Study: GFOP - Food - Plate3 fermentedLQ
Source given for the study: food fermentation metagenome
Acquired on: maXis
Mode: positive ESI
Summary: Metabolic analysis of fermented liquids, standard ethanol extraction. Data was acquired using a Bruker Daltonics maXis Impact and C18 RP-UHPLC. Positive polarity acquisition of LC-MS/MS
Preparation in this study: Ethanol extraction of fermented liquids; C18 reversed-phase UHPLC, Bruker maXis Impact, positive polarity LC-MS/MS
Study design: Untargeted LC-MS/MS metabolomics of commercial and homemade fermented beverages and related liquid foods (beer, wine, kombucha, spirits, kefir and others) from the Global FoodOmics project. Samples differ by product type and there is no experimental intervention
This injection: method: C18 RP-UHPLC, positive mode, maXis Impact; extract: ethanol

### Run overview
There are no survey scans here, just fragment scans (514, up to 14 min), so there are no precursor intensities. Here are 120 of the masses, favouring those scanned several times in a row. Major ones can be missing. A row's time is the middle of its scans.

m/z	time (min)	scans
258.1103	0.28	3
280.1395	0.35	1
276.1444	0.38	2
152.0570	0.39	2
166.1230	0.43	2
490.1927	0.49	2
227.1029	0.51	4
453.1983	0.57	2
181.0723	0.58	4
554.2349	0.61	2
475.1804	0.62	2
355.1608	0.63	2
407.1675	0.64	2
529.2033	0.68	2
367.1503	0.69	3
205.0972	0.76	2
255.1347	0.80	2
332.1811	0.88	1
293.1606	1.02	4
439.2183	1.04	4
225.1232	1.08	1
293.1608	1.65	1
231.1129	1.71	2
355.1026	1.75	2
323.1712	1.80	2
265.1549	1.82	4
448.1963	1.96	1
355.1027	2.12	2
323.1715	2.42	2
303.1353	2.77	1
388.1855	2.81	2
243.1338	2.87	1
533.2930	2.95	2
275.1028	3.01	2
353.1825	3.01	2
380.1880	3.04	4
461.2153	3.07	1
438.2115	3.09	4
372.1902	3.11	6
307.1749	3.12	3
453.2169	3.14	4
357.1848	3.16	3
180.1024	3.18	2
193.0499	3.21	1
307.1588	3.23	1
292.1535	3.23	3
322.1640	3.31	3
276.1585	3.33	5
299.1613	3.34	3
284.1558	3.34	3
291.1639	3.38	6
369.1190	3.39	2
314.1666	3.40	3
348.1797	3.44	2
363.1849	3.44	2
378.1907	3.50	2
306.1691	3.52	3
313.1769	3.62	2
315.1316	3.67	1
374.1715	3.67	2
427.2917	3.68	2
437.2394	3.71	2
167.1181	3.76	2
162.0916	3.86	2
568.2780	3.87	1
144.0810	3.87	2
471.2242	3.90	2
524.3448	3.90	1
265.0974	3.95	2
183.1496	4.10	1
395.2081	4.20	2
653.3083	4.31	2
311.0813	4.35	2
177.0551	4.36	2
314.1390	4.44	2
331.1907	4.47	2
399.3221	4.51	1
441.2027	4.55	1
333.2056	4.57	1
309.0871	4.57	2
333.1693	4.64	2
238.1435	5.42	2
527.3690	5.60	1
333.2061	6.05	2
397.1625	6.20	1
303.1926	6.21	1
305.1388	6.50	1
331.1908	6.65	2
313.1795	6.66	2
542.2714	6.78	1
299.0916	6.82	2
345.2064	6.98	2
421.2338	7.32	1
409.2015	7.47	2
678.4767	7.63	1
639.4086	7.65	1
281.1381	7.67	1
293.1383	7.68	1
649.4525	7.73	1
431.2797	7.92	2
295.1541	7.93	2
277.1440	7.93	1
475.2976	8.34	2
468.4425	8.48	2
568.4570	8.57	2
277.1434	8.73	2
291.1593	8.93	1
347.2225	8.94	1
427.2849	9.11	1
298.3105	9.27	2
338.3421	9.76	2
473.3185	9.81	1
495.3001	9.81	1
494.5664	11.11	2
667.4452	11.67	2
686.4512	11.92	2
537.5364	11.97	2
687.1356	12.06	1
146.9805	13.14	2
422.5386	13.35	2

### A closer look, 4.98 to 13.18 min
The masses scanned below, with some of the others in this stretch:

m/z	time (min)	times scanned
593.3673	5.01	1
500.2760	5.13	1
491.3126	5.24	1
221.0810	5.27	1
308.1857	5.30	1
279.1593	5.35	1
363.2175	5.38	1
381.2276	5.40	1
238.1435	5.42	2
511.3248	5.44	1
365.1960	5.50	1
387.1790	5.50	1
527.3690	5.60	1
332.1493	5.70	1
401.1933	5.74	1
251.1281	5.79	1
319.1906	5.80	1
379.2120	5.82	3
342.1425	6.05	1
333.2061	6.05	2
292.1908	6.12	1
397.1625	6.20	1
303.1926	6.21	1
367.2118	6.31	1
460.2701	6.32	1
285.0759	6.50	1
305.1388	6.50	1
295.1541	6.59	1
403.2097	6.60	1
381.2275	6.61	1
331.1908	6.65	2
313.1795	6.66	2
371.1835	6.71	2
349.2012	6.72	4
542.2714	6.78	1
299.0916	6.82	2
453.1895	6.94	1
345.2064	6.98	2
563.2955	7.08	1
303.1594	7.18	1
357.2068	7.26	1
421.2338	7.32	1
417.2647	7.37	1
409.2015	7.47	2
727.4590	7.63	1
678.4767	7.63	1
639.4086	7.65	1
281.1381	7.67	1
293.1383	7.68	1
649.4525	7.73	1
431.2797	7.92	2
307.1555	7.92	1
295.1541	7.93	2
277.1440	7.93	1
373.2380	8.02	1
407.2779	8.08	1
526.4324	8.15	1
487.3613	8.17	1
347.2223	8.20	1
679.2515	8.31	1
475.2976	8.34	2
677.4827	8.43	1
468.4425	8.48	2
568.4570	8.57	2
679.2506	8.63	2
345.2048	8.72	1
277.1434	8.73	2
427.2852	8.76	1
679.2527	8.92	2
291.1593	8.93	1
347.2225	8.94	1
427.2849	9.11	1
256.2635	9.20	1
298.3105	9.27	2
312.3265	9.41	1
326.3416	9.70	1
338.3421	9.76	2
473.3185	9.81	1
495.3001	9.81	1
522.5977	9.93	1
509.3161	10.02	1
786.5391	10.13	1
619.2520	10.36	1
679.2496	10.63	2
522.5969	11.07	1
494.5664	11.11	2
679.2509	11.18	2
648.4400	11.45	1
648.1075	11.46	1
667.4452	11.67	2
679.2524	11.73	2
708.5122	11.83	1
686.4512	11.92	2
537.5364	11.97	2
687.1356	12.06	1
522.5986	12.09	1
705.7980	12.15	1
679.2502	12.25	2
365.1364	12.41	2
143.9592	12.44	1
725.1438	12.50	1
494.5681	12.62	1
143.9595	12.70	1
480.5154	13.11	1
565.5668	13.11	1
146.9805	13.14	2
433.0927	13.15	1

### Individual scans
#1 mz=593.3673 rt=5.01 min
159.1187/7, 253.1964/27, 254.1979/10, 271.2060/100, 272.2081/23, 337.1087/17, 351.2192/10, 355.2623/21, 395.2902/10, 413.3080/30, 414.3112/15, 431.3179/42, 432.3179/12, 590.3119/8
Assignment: Best ion formula, uncertain: C33H53O9+. The call may need more than this one scan.
Annotated peaks: 253.1964: C19H25+; 271.2060: C19H27O+; 431.3179: C27H43O4+

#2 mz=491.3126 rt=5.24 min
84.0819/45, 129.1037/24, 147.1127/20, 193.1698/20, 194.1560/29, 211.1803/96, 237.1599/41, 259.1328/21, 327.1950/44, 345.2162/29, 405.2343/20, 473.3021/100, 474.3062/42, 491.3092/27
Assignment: Best ion formula, uncertain: C27H43N2O6+.
Annotated peaks: 84.0819: C5H10N+; 147.1127: C6H15N2O2+; 193.1698: C12H21N2+; 211.1803: C12H23N2O+; 237.1599: C13H21N2O2+; 259.1328: C16H19O3+; 327.1950: C21H27O3+; 473.3021: C27H41N2O5+ (loss of H2O); 491.3092: C27H43N2O6+ (precursor)

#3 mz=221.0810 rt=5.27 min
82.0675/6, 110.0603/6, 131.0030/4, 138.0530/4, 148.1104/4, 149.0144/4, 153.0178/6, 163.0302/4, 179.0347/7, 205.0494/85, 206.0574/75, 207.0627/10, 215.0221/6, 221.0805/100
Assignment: Ion C12H13O4+, likely [M+H]+ of C12H12O4; structure open. Class: Benzopyrans.
Chance of each structure for C12H12O4 [M+H]+: 0.42 5,7-Dihydroxy-2-isopropylchromone, CC(C)c1cc(=O)c2c(O)cc(O)cc2o1; 0.05 7-methyl-2-propan-2-ylpyrano[4,3-b]pyran-4,5-dione, Cc1cc2oc(C(C)C)cc(=O)c2c(=O)o1; 0.03 Eugenitin, COc1cc2oc(C)cc(=O)c2c(O)c1C; 0.50 none of these
Annotated peaks: 153.0178: C7H5O4+ (loss of C5H8); 179.0347: C9H7O4+ (loss of C3H6); 205.0494: C11H9O4+ (loss of CH4); 206.0574: C11H10O4+•; 221.0805: C12H13O4+ (precursor)

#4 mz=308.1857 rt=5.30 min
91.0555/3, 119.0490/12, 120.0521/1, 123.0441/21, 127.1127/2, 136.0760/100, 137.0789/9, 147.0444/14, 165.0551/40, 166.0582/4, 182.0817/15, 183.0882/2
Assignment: Neutral formula C17H25NO4 ([M+H]+); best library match Tyr-C8:0, SMILES C(CC)CCCCC(=O)NC(Cc1ccc(O)cc1)C(=O)O. Stereochemistry is not determined. Class: Organic acids and derivatives > Carboxylic acids and derivatives.
Annotated peaks: 119.0490: C8H7O+; 123.0441: C7H7O2+; 127.1127: C8H15O+ (*C(=O)CCCCCCC); 136.0760: C8H10NO+ tyrosine immonium; 147.0444: C9H7O2+; 165.0551: C9H9O3+ (*C(Cc1ccc(O)cc1)C(=O)O); 182.0817: C9H12NO3+ (*NC(Cc1ccc(O)cc1)C(=O)O)

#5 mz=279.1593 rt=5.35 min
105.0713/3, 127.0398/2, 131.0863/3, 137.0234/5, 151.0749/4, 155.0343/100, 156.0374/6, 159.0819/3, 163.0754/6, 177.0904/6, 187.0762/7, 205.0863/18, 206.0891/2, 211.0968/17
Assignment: Ion C16H23O4+, likely [M+H]+ of C16H22O4; structure open.
Chance of each structure for C16H22O4 [M+H]+: 0.58 CC(C)=CCC1=C(O)C(O)(CC=C(C)C)C(=O)CC1=O; 0.42 none of these
Annotated peaks: 137.0234: C7H5O3+; 155.0343: C7H7O4+; 163.0754: C10H11O2+; 177.0904: C11H13O2+; 205.0863: C12H13O3+ (loss of C4H10O); 211.0968: C11H15O4+ (loss of C5H8)

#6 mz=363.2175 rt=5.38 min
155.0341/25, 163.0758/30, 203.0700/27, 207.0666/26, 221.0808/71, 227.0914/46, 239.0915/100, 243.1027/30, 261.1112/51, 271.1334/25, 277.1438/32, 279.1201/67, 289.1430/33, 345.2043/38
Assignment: Ion C21H31O5+, likely [M+H]+ of C21H30O5; structure open.
Chance of each structure for C21H30O5 [M+H]+: 0.32 Isohumulone, CC(C)=CCC(=O)C1(O)C(O)=C(C(=O)CC(C)C)C(=O)C1CC=C(C)C; 0.12 CCC(C)C(=O)C1=C(O)C(O)(C(=O)CC=C(C)C)C(CC=C(C)C)C1=O; 0.56 none of these
Annotated peaks: 155.0341: C7H7O4+; 163.0758: C10H11O2+; 203.0700: C12H11O3+; 207.0666: C11H11O4+; 221.0808: C12H13O4+; 227.0914: C11H15O5+; 239.0915: C12H15O5+; 277.1438: C16H21O4+ (loss of C5H10O); 289.1430: C17H21O4+ (loss of C4H10O)

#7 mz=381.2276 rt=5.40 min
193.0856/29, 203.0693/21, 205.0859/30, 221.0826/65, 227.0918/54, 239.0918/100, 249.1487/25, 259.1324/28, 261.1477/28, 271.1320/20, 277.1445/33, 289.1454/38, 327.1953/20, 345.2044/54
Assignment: Best ion formula, uncertain: C21H33O6+. Another ion of the same compound would help confirm this.

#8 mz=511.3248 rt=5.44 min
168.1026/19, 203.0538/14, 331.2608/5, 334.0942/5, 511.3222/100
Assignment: Best ion formula, uncertain: C26H48NaO8+.

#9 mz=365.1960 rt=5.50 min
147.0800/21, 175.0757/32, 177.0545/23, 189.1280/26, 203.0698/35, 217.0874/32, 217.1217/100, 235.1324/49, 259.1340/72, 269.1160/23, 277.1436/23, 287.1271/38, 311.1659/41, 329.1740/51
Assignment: Ion C20H29O6+, likely [M+H]+ of C20H28O6; structure open.
Chance of each structure for C20H28O6 [M+H]+: 0.19 CC(C)C(=O)C1=C(O)C2(O)C(=O)CC3C(C)(C)C(C(C)(C)O)CC32C1=O; 0.81 none of these
Annotated peaks: 147.0800: C10H11O+; 175.0757: C11H11O2+; 177.0545: C10H9O3+; 189.1280: C13H17O+; 203.0698: C12H11O3+; 217.0874: C13H13O3+; 259.1340: C16H19O3+; 277.1436: C16H21O4+ (loss of C4H8O2); 311.1659: C20H23O3+ (loss of 3 H2O)

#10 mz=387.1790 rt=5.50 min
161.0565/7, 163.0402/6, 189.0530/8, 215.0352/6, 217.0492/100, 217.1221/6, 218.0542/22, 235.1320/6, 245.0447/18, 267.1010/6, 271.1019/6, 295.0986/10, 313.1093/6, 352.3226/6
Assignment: Comes out with scan 9, and the two masses fit one molecule, C20H28O6, as [M+H]+ there and [M+Na]+ here. The ion is then C20H28NaO6+.
Annotated peaks: 163.0402: C9H7O3+; 189.0530: C9H10NaO3+; 217.0492: C12H9O4+; 217.1221: C14H17O2+

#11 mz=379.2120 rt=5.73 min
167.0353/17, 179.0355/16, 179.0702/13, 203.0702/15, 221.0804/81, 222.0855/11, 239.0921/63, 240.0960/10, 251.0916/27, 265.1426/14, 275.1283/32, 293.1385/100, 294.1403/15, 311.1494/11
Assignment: Ion C21H31O6+, likely [M+H]+ of C21H30O6; structure open.
Annotated peaks: 179.0702: C10H11O3+; 203.0702: C12H11O3+; 221.0804: C12H13O4+; 239.0921: C12H15O5+; 251.0916: C13H15O5+; 275.1283: C16H19O4+; 293.1385: C16H21O5+ (loss of C5H10O); 311.1494: C16H23O6+ (loss of C5H8)

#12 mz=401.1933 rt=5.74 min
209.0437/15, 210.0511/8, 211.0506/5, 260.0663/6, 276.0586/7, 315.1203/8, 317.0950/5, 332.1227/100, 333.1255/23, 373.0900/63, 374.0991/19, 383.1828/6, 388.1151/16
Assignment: Comes out with scan 11, and together they fit one molecule, C21H30O6, as [M+H]+ there and [M+Na]+ here. The ion is then C21H30NaO6+.

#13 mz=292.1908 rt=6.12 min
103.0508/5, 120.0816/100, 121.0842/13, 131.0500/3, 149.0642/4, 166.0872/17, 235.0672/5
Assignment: [M+H]+, C17H25NO3, CCCCCCCC(=O)NC(Cc1ccccc1)C(=O)O, Phe-C8:0 [level 2].
Annotated peaks: 120.0816: C8H10N+ phenylalanine immonium; 131.0500: C9H7O+; 166.0872: C9H12NO2+ (*NC(Cc1ccccc1)C(=O)O)

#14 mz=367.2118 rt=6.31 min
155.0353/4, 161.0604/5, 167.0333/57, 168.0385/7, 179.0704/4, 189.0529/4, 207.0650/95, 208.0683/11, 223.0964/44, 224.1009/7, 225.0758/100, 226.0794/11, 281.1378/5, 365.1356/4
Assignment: Ion C20H31O6+, likely [M+H]+ of C20H30O6; structure open.
Annotated peaks: 161.0604: C10H9O2+; 167.0333: C8H7O4+; 207.0650: C11H11O4+; 223.0964: C12H15O4+; 225.0758: C11H13O5+

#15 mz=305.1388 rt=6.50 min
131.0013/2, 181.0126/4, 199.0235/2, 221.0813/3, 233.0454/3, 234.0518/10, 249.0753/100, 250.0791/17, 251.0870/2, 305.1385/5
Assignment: Ion C17H21O5+, likely [M+H]+ of C17H20O5; structure open.

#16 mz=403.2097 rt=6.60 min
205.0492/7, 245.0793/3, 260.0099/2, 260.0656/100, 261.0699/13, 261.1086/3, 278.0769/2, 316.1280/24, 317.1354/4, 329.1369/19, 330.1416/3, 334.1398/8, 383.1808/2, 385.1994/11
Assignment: Ion C21H32NaO6+, likely [M+Na]+ of C21H32O6; structure open.
Annotated peaks: 205.0492: C11H9O4+; 260.0656: C12H13NaO5+•; 316.1280: C16H21NaO5+•; 329.1369: C17H22NaO5+ (loss of C4H10O); 385.1994: C21H30NaO5+ (loss of H2O)

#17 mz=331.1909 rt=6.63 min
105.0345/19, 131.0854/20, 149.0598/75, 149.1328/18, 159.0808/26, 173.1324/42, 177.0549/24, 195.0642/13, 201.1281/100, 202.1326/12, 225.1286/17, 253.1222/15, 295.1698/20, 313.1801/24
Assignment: Composition C20H27O4+; not identified further.
Annotated peaks: 105.0345: C7H5O+; 131.0854: C10H11+; 149.0598: C9H9O2+; 149.1328: C11H17+; 159.0808: C11H11O+; 173.1324: C13H17+; 177.0549: C10H9O3+; 201.1281: C14H17O+; 225.1286: C16H17O+; 253.1222: C17H17O2+; 295.1698: C20H23O2+ (loss of 2 H2O); 313.1801: C20H25O3+ (loss of H2O)

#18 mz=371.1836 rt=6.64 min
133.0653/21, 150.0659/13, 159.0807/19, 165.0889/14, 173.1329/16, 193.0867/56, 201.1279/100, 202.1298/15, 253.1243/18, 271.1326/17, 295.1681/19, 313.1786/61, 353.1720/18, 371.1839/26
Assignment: [M+Na]+ of C20H28O5; best candidate, uncertain: Isocohumulone, CC(C)=CCC(=O)C1(O)C(O)=C(C(=O)C(C)C)C(=O)C1CC=C(C)C. Another ion of the same compound would help confirm this.
Annotated peaks: 133.0653: C9H9O+; 159.0807: C11H11O+; 165.0889: C8H14NaO2+; 173.1329: C13H17+; 193.0867: C11H13O3+; 201.1279: C14H17O+; 271.1326: C17H19O3+; 295.1681: C18H24NaO2+ (loss of C2H4O3); 313.1786: C18H26NaO3+ (loss of C2H2O2); 353.1720: C20H26NaO4+ (loss of H2O); 371.1839: C20H28NaO5+ (precursor)

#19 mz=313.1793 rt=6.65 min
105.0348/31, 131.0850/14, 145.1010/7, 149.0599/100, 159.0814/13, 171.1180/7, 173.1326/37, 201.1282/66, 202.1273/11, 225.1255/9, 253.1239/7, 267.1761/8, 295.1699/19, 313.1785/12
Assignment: Appears at about the same time as scan 18, and the two masses fit one molecule, C20H28O5, as [M+Na]+ there and [M+H-2H2O]+ here. So this ion is probably C20H25O3+.
Annotated peaks: 131.0850: C10H11+; 145.1010: C11H13+; 149.0599: C9H9O2+; 159.0814: C11H11O+; 171.1180: C13H15+; 173.1326: C13H17+; 201.1282: C14H17O+; 295.1699: C20H23O2+ (loss of H2O); 313.1785: C20H25O3+ (precursor)

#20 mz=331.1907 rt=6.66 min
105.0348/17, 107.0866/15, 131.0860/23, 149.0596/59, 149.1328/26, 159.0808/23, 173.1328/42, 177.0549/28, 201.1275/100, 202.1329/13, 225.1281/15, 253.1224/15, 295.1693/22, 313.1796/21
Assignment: Composition C20H27O4+; not identified further.
Annotated peaks: 107.0866: C8H11+; 131.0860: C10H11+; 149.0596: C9H9O2+; 149.1328: C11H17+; 159.0808: C11H11O+; 173.1328: C13H17+; 177.0549: C10H9O3+; 201.1275: C14H17O+; 225.1281: C16H17O+; 253.1224: C17H17O2+; 295.1693: C20H23O2+ (loss of 2 H2O); 313.1796: C20H25O3+ (loss of H2O)

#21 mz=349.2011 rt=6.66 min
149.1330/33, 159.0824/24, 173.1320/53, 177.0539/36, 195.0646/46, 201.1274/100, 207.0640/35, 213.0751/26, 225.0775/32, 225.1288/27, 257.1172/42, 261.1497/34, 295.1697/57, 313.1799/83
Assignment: Comes out with scan 18, and together they fit one molecule, C20H28O5, as [M+Na]+ there and [M+H]+ here. [M+H]+ of C20H28O5; best candidate, uncertain: Isocohumulone, CC(C)=CCC(=O)C1(O)C(O)=C(C(=O)C(C)C)C(=O)C1CC=C(C)C.
Chance of each structure for C20H28O5 [M+H]+: 0.56 Isocohumulone, CC(C)=CCC(=O)C1(O)C(O)=C(C(=O)C(C)C)C(=O)C1CC=C(C)C; 0.08 CC(C)=CCC12CC(C(C)(C)O)C(C(=O)C(C(=O)C(C)C)=C1O)C2=O; 0.36 none of these
Annotated peaks: 149.1330: C11H17+; 173.1320: C13H17+; 195.0646: C10H11O4+; 201.1274: C14H17O+; 261.1497: C16H21O3+ (loss of C4H8O2); 295.1697: C20H23O2+ (loss of 3 H2O); 313.1799: C20H25O3+ (loss of 2 H2O)

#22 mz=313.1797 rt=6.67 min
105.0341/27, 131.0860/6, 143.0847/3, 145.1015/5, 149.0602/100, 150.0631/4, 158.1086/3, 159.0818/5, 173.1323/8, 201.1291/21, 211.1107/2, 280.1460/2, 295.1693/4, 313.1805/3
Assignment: Elutes with scan 18, and the two masses fit one molecule, C20H28O5, as [M+Na]+ there and [M+H-2H2O]+ here. So this ion is probably C20H25O3+.
Annotated peaks: 105.0341: C7H5O+; 131.0860: C10H11+; 145.1015: C11H13+; 149.0602: C9H9O2+; 173.1323: C13H17+; 295.1693: C20H23O2+ (loss of H2O); 313.1805: C20H25O3+ (precursor)

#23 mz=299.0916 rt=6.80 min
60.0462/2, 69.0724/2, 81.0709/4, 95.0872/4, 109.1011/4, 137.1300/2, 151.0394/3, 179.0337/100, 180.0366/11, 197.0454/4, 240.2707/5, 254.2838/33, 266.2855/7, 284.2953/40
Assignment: Best ion formula, uncertain: C17H15O5+. The call may need more than this one scan.
Annotated peaks: 179.0337: C9H7O4+

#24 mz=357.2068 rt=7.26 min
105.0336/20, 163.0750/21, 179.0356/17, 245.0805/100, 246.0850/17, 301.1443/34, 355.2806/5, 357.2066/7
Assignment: Best ion formula, uncertain: C22H29O4+.
Annotated peaks: 105.0336: C7H5O+; 163.0750: C10H11O2+; 245.0805: C14H13O4+; 301.1443: C18H21O4+ (loss of C4H8); 357.2066: C22H29O4+ (precursor)

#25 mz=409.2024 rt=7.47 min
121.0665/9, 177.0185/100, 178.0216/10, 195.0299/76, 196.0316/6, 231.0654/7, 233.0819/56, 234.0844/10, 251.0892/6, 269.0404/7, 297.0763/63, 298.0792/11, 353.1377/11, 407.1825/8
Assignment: [M+H]+ of C25H28O5, probably 6,8-Diprenylnaringenin, CC(C)=CCc1c(O)c(CC=C(C)C)c2c(c1O)C(=O)CC(c1ccc(O)cc1)O2.
Chance of each structure for C25H28O5 [M+H]+: 0.71 6,8-Diprenylnaringenin, CC(C)=CCc1c(O)c(CC=C(C)C)c2c(c1O)C(=O)CC(c1ccc(O)cc1)O2; 0.06 CC(C)=CCc1c(O)c(CC=C(C)C)c2c(c1O)C(=O)C(c1ccc(O)cc1)CO2; 0.23 none of these
Annotated peaks: 177.0185: C9H5O4+; 195.0299: C9H7O5+; 231.0654: C13H11O4+; 233.0819: C13H13O4+; 297.0763: C17H13O5+

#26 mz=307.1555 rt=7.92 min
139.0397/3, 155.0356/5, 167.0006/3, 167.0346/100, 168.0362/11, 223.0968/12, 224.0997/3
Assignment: Best ion formula, uncertain: C17H23O5+.
Annotated peaks: 167.0346: C8H7O4+; 223.0968: C12H15O4+ (loss of C5H8O)

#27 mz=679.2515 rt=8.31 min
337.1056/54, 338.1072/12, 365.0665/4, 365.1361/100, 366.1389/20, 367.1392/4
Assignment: Formula candidates: C38H40NaO10+ 0.52. If right, neutral C38H40O10, [M+Na]+. Assuming C38H40NaO10+: peaks explained: 365.1361 C20H22NaO5+, 365.0665 C20H13O7+, 337.1056 C18H18NaO5+.

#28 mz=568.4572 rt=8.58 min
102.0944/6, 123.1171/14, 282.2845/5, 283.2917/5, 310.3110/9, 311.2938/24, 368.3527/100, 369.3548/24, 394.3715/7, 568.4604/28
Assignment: Ion C33H62NO6+, likely [M+H]+ of C33H61NO6; structure open.
Chance of each structure for C33H61NO6 [M+H]+: 0.21 CCCCCCCCCCCCCCCCCC(=O)OCCN1C(C)(C)CC(OC(=O)CCC(=O)O)CC1(C)C (in silico); 0.79 none of these
Annotated peaks: 123.1171: C9H15+; 310.3110: C20H40NO+; 368.3527: C23H46NO2+; 568.4604: C33H62NO6+ (precursor)

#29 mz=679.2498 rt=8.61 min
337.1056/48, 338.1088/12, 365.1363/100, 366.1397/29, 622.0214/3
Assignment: Formula candidates: C27H43N4O14S+ 0.11.

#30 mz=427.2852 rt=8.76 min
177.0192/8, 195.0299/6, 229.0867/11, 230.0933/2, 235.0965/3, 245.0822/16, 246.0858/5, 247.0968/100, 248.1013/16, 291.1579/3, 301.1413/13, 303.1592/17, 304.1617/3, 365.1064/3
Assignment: Ion C27H39O4+, likely [M+H]+ of C27H38O4; structure open.
Annotated peaks: 177.0192: C9H5O4+; 229.0867: C14H13O3+; 245.0822: C14H13O4+; 247.0968: C14H15O4+; 303.1592: C18H23O4+

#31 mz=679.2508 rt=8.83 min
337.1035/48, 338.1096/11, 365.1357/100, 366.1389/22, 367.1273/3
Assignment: Formula candidates: C35H39N2O12+ 0.26.

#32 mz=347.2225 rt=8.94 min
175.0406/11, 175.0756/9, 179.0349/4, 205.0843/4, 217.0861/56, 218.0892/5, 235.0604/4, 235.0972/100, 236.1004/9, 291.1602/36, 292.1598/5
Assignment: Tentatively Deoxyhumulone, CC(C)=CCc1c(O)c(CC=C(C)C)c(O)c(C(=O)CC(C)C)c1O or a related isomer (C21H30O4, [M+H]+).
Chance of each structure for C21H30O4 [M+H]+: 0.26 Deoxyhumulone, CC(C)=CCc1c(O)c(CC=C(C)C)c(O)c(C(=O)CC(C)C)c1O; 0.13 deoxyadlupulone, CCC(C)C(=O)c1c(O)c(CC=C(C)C)c(O)c(CC=C(C)C)c1O; 0.61 none of these
Annotated peaks: 175.0756: C11H11O2+; 179.0349: C9H7O4+; 217.0861: C13H13O3+; 235.0972: C13H15O4+; 291.1602: C17H23O4+ (loss of C4H8)

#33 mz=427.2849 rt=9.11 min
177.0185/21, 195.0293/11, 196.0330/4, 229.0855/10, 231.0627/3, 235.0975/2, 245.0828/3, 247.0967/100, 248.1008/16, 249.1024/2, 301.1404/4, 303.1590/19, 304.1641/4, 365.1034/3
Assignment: Ion C27H39O4+, likely [M+H]+ of C27H38O4; structure open.
Annotated peaks: 177.0185: C9H5O4+; 229.0855: C14H13O3+; 247.0967: C14H15O4+; 303.1590: C18H23O4+

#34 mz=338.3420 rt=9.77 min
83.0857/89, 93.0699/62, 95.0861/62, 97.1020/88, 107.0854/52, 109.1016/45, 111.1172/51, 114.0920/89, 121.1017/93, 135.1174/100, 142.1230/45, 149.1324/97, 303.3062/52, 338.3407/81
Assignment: Tentatively the lipid FA 22:1 amide (C22H43NO, [M+H]+).
Annotated peaks: 83.0857: C6H11+; 93.0699: C7H9+; 95.0861: C7H11+; 97.1020: C7H13+; 107.0854: C8H11+; 109.1016: C8H13+; 111.1172: C8H15+; 114.0920: C6H12NO+; 121.1017: C9H13+; 135.1174: C10H15+; 142.1230: C8H16NO+; 149.1324: C11H17+; 303.3062: C22H39+ (loss of H2O + NH3); 338.3407: C22H44NO+ (precursor)

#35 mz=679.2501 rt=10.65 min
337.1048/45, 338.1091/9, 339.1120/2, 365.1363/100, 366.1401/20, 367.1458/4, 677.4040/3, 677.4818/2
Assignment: Formula candidates: C35H39N2O12+ 0.25.

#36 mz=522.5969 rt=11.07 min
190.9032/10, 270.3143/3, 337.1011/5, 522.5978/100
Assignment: Best ion formula, uncertain: C36H76N+. A better scan would help confirm this.

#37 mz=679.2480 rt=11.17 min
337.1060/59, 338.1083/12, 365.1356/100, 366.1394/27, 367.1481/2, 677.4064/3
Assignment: Formula candidates: C33H40N2NaO12+ 0.31.

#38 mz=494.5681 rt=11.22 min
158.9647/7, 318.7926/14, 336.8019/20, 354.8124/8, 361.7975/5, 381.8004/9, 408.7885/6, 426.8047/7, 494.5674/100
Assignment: Likely inorganic or metal-containing ion.

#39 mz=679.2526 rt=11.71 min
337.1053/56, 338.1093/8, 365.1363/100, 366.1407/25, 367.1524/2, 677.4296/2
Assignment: Formula candidates: C33H44O13P+ 0.28; C38H40NaO10+ 0.20.

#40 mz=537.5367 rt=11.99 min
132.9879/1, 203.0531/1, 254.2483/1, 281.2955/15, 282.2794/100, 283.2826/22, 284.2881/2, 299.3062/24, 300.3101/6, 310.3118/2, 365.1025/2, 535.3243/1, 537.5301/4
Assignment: Tentatively N-[2-(hexadecanoylamino)ethyl]hexadecanamide, CCCCCCCCCCCCCCCC(=O)NCCNC(=O)CCCCCCCCCCCCCCC or a related isomer (C34H68N2O2, [M+H]+).
Annotated peaks: 281.2955: C18H37N2+; 282.2794: C18H36NO+; 299.3062: C18H39N2O+; 537.5301: C34H69N2O2+ (precursor)

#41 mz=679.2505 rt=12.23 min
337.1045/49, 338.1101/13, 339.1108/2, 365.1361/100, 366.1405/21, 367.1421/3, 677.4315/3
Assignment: Formula candidates: C35H39N2O12+ 0.23.

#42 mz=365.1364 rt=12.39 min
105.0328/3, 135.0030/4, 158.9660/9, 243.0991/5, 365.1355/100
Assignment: Best ion formula, uncertain: C20H22NaO5+.

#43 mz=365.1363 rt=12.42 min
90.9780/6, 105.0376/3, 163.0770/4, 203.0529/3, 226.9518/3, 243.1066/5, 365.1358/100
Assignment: Best ion formula, uncertain: C20H22NaO5+. A better scan would help confirm this.

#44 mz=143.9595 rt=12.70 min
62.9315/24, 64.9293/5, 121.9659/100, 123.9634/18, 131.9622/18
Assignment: Likely inorganic or metal-containing ion.

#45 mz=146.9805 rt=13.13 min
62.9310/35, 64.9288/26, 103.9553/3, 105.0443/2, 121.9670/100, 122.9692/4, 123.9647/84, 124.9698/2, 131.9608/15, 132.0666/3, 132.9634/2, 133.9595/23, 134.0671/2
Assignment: Likely inorganic or metal-containing ion.

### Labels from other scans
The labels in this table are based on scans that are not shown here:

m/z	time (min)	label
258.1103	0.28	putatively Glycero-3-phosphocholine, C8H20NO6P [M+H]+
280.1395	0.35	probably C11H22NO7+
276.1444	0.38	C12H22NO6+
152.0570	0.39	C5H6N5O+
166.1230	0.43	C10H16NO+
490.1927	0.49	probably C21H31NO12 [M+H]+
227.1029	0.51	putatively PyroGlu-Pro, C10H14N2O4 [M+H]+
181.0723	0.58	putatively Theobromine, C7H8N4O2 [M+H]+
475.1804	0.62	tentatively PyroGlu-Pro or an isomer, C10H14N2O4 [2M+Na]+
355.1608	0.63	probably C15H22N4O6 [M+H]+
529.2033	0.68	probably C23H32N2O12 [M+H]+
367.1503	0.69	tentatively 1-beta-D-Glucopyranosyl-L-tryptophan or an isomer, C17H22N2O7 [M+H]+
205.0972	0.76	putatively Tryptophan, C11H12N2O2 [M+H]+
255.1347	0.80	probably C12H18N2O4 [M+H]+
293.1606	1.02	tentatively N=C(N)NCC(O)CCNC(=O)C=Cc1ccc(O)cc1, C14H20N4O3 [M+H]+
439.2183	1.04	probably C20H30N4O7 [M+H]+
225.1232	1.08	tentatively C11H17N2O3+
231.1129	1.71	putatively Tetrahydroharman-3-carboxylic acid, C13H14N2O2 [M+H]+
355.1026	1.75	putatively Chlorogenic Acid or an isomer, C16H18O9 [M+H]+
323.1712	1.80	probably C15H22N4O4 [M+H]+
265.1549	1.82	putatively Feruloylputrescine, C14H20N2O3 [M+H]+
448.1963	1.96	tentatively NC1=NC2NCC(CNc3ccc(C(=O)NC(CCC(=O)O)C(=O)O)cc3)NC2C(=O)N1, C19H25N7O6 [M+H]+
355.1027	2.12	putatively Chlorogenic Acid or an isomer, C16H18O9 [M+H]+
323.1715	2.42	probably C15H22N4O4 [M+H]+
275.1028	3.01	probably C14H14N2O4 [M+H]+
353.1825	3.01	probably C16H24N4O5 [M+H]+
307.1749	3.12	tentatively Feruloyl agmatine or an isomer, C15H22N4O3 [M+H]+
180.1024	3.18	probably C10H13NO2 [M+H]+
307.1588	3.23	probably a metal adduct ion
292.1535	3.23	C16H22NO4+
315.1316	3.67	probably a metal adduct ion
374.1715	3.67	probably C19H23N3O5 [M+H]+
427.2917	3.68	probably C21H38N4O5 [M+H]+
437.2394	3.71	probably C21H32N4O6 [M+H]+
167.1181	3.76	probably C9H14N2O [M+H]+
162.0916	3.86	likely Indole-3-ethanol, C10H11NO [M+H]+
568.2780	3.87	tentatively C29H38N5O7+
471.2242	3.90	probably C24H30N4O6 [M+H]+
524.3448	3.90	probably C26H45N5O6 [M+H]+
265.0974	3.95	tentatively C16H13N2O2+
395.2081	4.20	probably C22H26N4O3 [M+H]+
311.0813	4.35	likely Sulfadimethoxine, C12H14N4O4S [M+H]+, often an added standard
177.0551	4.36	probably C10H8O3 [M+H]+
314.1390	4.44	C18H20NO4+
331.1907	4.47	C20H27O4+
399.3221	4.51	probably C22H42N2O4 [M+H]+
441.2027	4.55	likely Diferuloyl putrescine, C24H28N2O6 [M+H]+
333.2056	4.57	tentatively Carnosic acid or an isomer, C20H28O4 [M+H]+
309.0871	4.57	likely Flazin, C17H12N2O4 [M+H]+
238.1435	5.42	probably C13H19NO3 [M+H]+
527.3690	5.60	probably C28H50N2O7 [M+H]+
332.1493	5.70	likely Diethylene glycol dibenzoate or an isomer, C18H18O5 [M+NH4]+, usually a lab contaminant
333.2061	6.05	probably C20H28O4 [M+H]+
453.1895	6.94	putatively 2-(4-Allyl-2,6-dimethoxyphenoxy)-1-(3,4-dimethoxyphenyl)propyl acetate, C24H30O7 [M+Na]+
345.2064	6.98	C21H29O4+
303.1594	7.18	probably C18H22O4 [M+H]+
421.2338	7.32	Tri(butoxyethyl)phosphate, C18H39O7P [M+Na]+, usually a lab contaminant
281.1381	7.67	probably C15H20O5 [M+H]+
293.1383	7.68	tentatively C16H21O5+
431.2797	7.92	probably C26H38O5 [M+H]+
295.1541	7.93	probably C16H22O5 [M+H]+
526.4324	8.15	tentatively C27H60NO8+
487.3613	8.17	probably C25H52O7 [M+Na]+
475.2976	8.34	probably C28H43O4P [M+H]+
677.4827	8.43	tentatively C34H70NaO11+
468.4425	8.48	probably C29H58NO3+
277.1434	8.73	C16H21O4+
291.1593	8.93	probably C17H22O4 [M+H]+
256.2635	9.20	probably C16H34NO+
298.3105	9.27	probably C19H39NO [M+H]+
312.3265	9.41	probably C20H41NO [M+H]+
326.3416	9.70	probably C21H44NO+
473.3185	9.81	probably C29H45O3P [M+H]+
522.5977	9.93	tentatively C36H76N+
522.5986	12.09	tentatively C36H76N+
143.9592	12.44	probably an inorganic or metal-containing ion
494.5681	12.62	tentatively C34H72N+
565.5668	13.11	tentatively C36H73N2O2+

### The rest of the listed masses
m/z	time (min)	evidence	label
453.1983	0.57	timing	probably [2M+H]+ of the molecule that gives 227.1029 (putatively PyroGlu-Pro)
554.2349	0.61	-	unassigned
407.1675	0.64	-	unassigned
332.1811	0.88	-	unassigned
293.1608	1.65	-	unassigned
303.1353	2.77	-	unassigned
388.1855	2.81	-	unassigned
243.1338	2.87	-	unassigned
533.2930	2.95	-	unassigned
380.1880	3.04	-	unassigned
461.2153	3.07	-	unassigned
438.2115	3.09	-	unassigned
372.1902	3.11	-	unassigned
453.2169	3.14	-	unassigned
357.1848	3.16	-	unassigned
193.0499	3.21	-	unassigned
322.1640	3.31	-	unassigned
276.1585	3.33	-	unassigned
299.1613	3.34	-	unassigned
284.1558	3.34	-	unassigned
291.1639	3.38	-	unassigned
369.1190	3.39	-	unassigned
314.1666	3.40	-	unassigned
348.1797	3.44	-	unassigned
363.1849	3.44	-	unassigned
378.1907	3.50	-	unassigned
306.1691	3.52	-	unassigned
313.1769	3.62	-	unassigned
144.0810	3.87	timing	probably [M+H-H2O]+ of the molecule that gives 162.0916 (likely Indole-3-ethanol)
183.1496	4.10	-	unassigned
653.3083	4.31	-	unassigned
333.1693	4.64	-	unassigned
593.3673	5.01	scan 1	tentatively C33H53O9+
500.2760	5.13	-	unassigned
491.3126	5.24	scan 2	tentatively C27H43N2O6+
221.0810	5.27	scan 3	probably C12H12O4 [M+H]+
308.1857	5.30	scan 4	putatively Tyr-C8:0, C17H25NO4 [M+H]+
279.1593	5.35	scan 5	probably C16H22O4 [M+H]+
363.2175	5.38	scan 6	probably C21H30O5 [M+H]+
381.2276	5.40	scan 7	tentatively C21H33O6+
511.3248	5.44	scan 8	tentatively C26H48NaO8+
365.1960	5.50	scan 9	probably C20H28O6 [M+H]+
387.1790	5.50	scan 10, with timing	probably [M+Na]+ of the molecule that gives 365.1960 (C20H28O6)
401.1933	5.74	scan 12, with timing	probably [M+Na]+ of the molecule that gives 379.2120 (C21H30O6)
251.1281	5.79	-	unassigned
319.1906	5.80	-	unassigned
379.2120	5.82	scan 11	probably C21H30O6 [M+H]+
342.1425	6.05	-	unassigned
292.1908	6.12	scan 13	putatively Phe-C8:0, C17H25NO3 [M+H]+
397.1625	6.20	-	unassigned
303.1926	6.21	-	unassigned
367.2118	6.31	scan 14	probably C20H30O6 [M+H]+
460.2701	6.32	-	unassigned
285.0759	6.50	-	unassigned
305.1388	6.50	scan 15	probably C17H20O5 [M+H]+
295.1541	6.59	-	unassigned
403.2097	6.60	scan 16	probably C21H32O6 [M+Na]+
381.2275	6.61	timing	probably [M+H]+ of the molecule that gives 403.2097 (C21H32O6)
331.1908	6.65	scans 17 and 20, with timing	probably [M+H-H2O]+ of the molecule that gives 349.2012 (tentatively Isocohumulone)
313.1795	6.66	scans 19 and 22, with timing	probably [M+H-2H2O]+ of the molecule that gives 349.2012 (tentatively Isocohumulone)
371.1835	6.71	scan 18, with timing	probably [M+Na]+ of the molecule that gives 349.2012 (tentatively Isocohumulone)
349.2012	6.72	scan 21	tentatively Isocohumulone, C20H28O5 [M+H]+
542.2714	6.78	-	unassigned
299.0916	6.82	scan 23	tentatively C17H15O5+
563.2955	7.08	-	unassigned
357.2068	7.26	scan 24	tentatively C22H29O4+
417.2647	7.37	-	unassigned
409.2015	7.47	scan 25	likely 6,8-Diprenylnaringenin, C25H28O5 [M+H]+
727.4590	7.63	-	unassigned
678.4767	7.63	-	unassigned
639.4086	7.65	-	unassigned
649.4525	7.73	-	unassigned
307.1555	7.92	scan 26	tentatively C17H23O5+
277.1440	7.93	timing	probably [M+H-H2O]+ of the molecule that gives 295.1541 (C16H22O5)
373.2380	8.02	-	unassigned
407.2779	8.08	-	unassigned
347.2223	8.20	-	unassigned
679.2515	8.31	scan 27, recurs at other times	unassigned (perhaps background, or a peak's tail)
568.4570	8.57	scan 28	probably C33H61NO6 [M+H]+
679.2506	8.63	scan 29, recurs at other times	unassigned (perhaps background, or a peak's tail)
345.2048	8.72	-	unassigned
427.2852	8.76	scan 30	probably C27H38O4 [M+H]+
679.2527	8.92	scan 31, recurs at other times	unassigned (perhaps background, or a peak's tail)
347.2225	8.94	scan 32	tentatively Deoxyhumulone or an isomer, C21H30O4 [M+H]+
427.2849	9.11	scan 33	probably C27H38O4 [M+H]+
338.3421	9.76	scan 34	tentatively FA 22:1 amide, C22H43NO [M+H]+, usually a lab contaminant
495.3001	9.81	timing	probably [M+Na]+ of the molecule that gives 473.3185 (C29H45O3P)
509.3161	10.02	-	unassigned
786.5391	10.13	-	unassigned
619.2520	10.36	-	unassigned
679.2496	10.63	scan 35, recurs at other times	unassigned (perhaps background, or a peak's tail)
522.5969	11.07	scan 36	tentatively C36H76N+
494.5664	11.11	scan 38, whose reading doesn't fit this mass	unassigned
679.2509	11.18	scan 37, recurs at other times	unassigned (perhaps background, or a peak's tail)
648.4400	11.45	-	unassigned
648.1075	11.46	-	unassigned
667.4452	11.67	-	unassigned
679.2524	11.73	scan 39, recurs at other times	unassigned (perhaps background, or a peak's tail)
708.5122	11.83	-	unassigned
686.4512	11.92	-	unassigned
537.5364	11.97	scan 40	tentatively N-[2-(hexadecanoylamino)ethyl]hexadecanamide or an isomer, C34H68N2O2 [M+H]+, usually a lab contaminant
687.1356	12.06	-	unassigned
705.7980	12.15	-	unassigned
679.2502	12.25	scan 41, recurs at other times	unassigned (perhaps background, or a peak's tail)
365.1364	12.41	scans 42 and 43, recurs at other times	tentatively C20H22NaO5+ (perhaps background, or a peak's tail)
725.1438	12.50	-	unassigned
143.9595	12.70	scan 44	probably an inorganic or metal-containing ion
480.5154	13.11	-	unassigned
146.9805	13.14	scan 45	probably an inorganic or metal-containing ion
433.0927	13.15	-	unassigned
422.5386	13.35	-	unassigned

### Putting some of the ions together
- At 0.51 min, 2 masses probably come from one molecule, putatively PyroGlu-Pro (C10H14N2O4): 227.1029 [M+H]+ and 453.1983 [2M+H]+.
- At 3.86 min, 2 masses probably come from one molecule, likely Indole-3-ethanol (C10H11NO): 162.0916 [M+H]+ and 144.0810 [M+H-H2O]+.
- At 5.50 min, 2 masses probably come from one molecule, C20H28O6: 365.1960 [M+H]+ and 387.1790 [M+Na]+.
- At 5.82 min, 2 masses probably come from one molecule, C21H30O6: 379.2120 [M+H]+ and 401.1933 [M+Na]+.
- At 6.60 min, 2 masses probably come from one molecule, C21H32O6: 403.2097 [M+Na]+ and 381.2275 [M+H]+.
- At 6.72 min, 4 masses probably come from one molecule, tentatively Isocohumulone (C20H28O5): 349.2012 [M+H]+, 371.1835 [M+Na]+, 331.1908 [M+H-H2O]+ and 313.1795 [M+H-2H2O]+.
- At 7.93 min, 2 masses probably come from one molecule, C16H22O5: 295.1541 [M+H]+ and 277.1440 [M+H-H2O]+.
- At 9.81 min, 2 masses probably come from one molecule, C29H45O3P: 473.3185 [M+H]+ and 495.3001 [M+Na]+.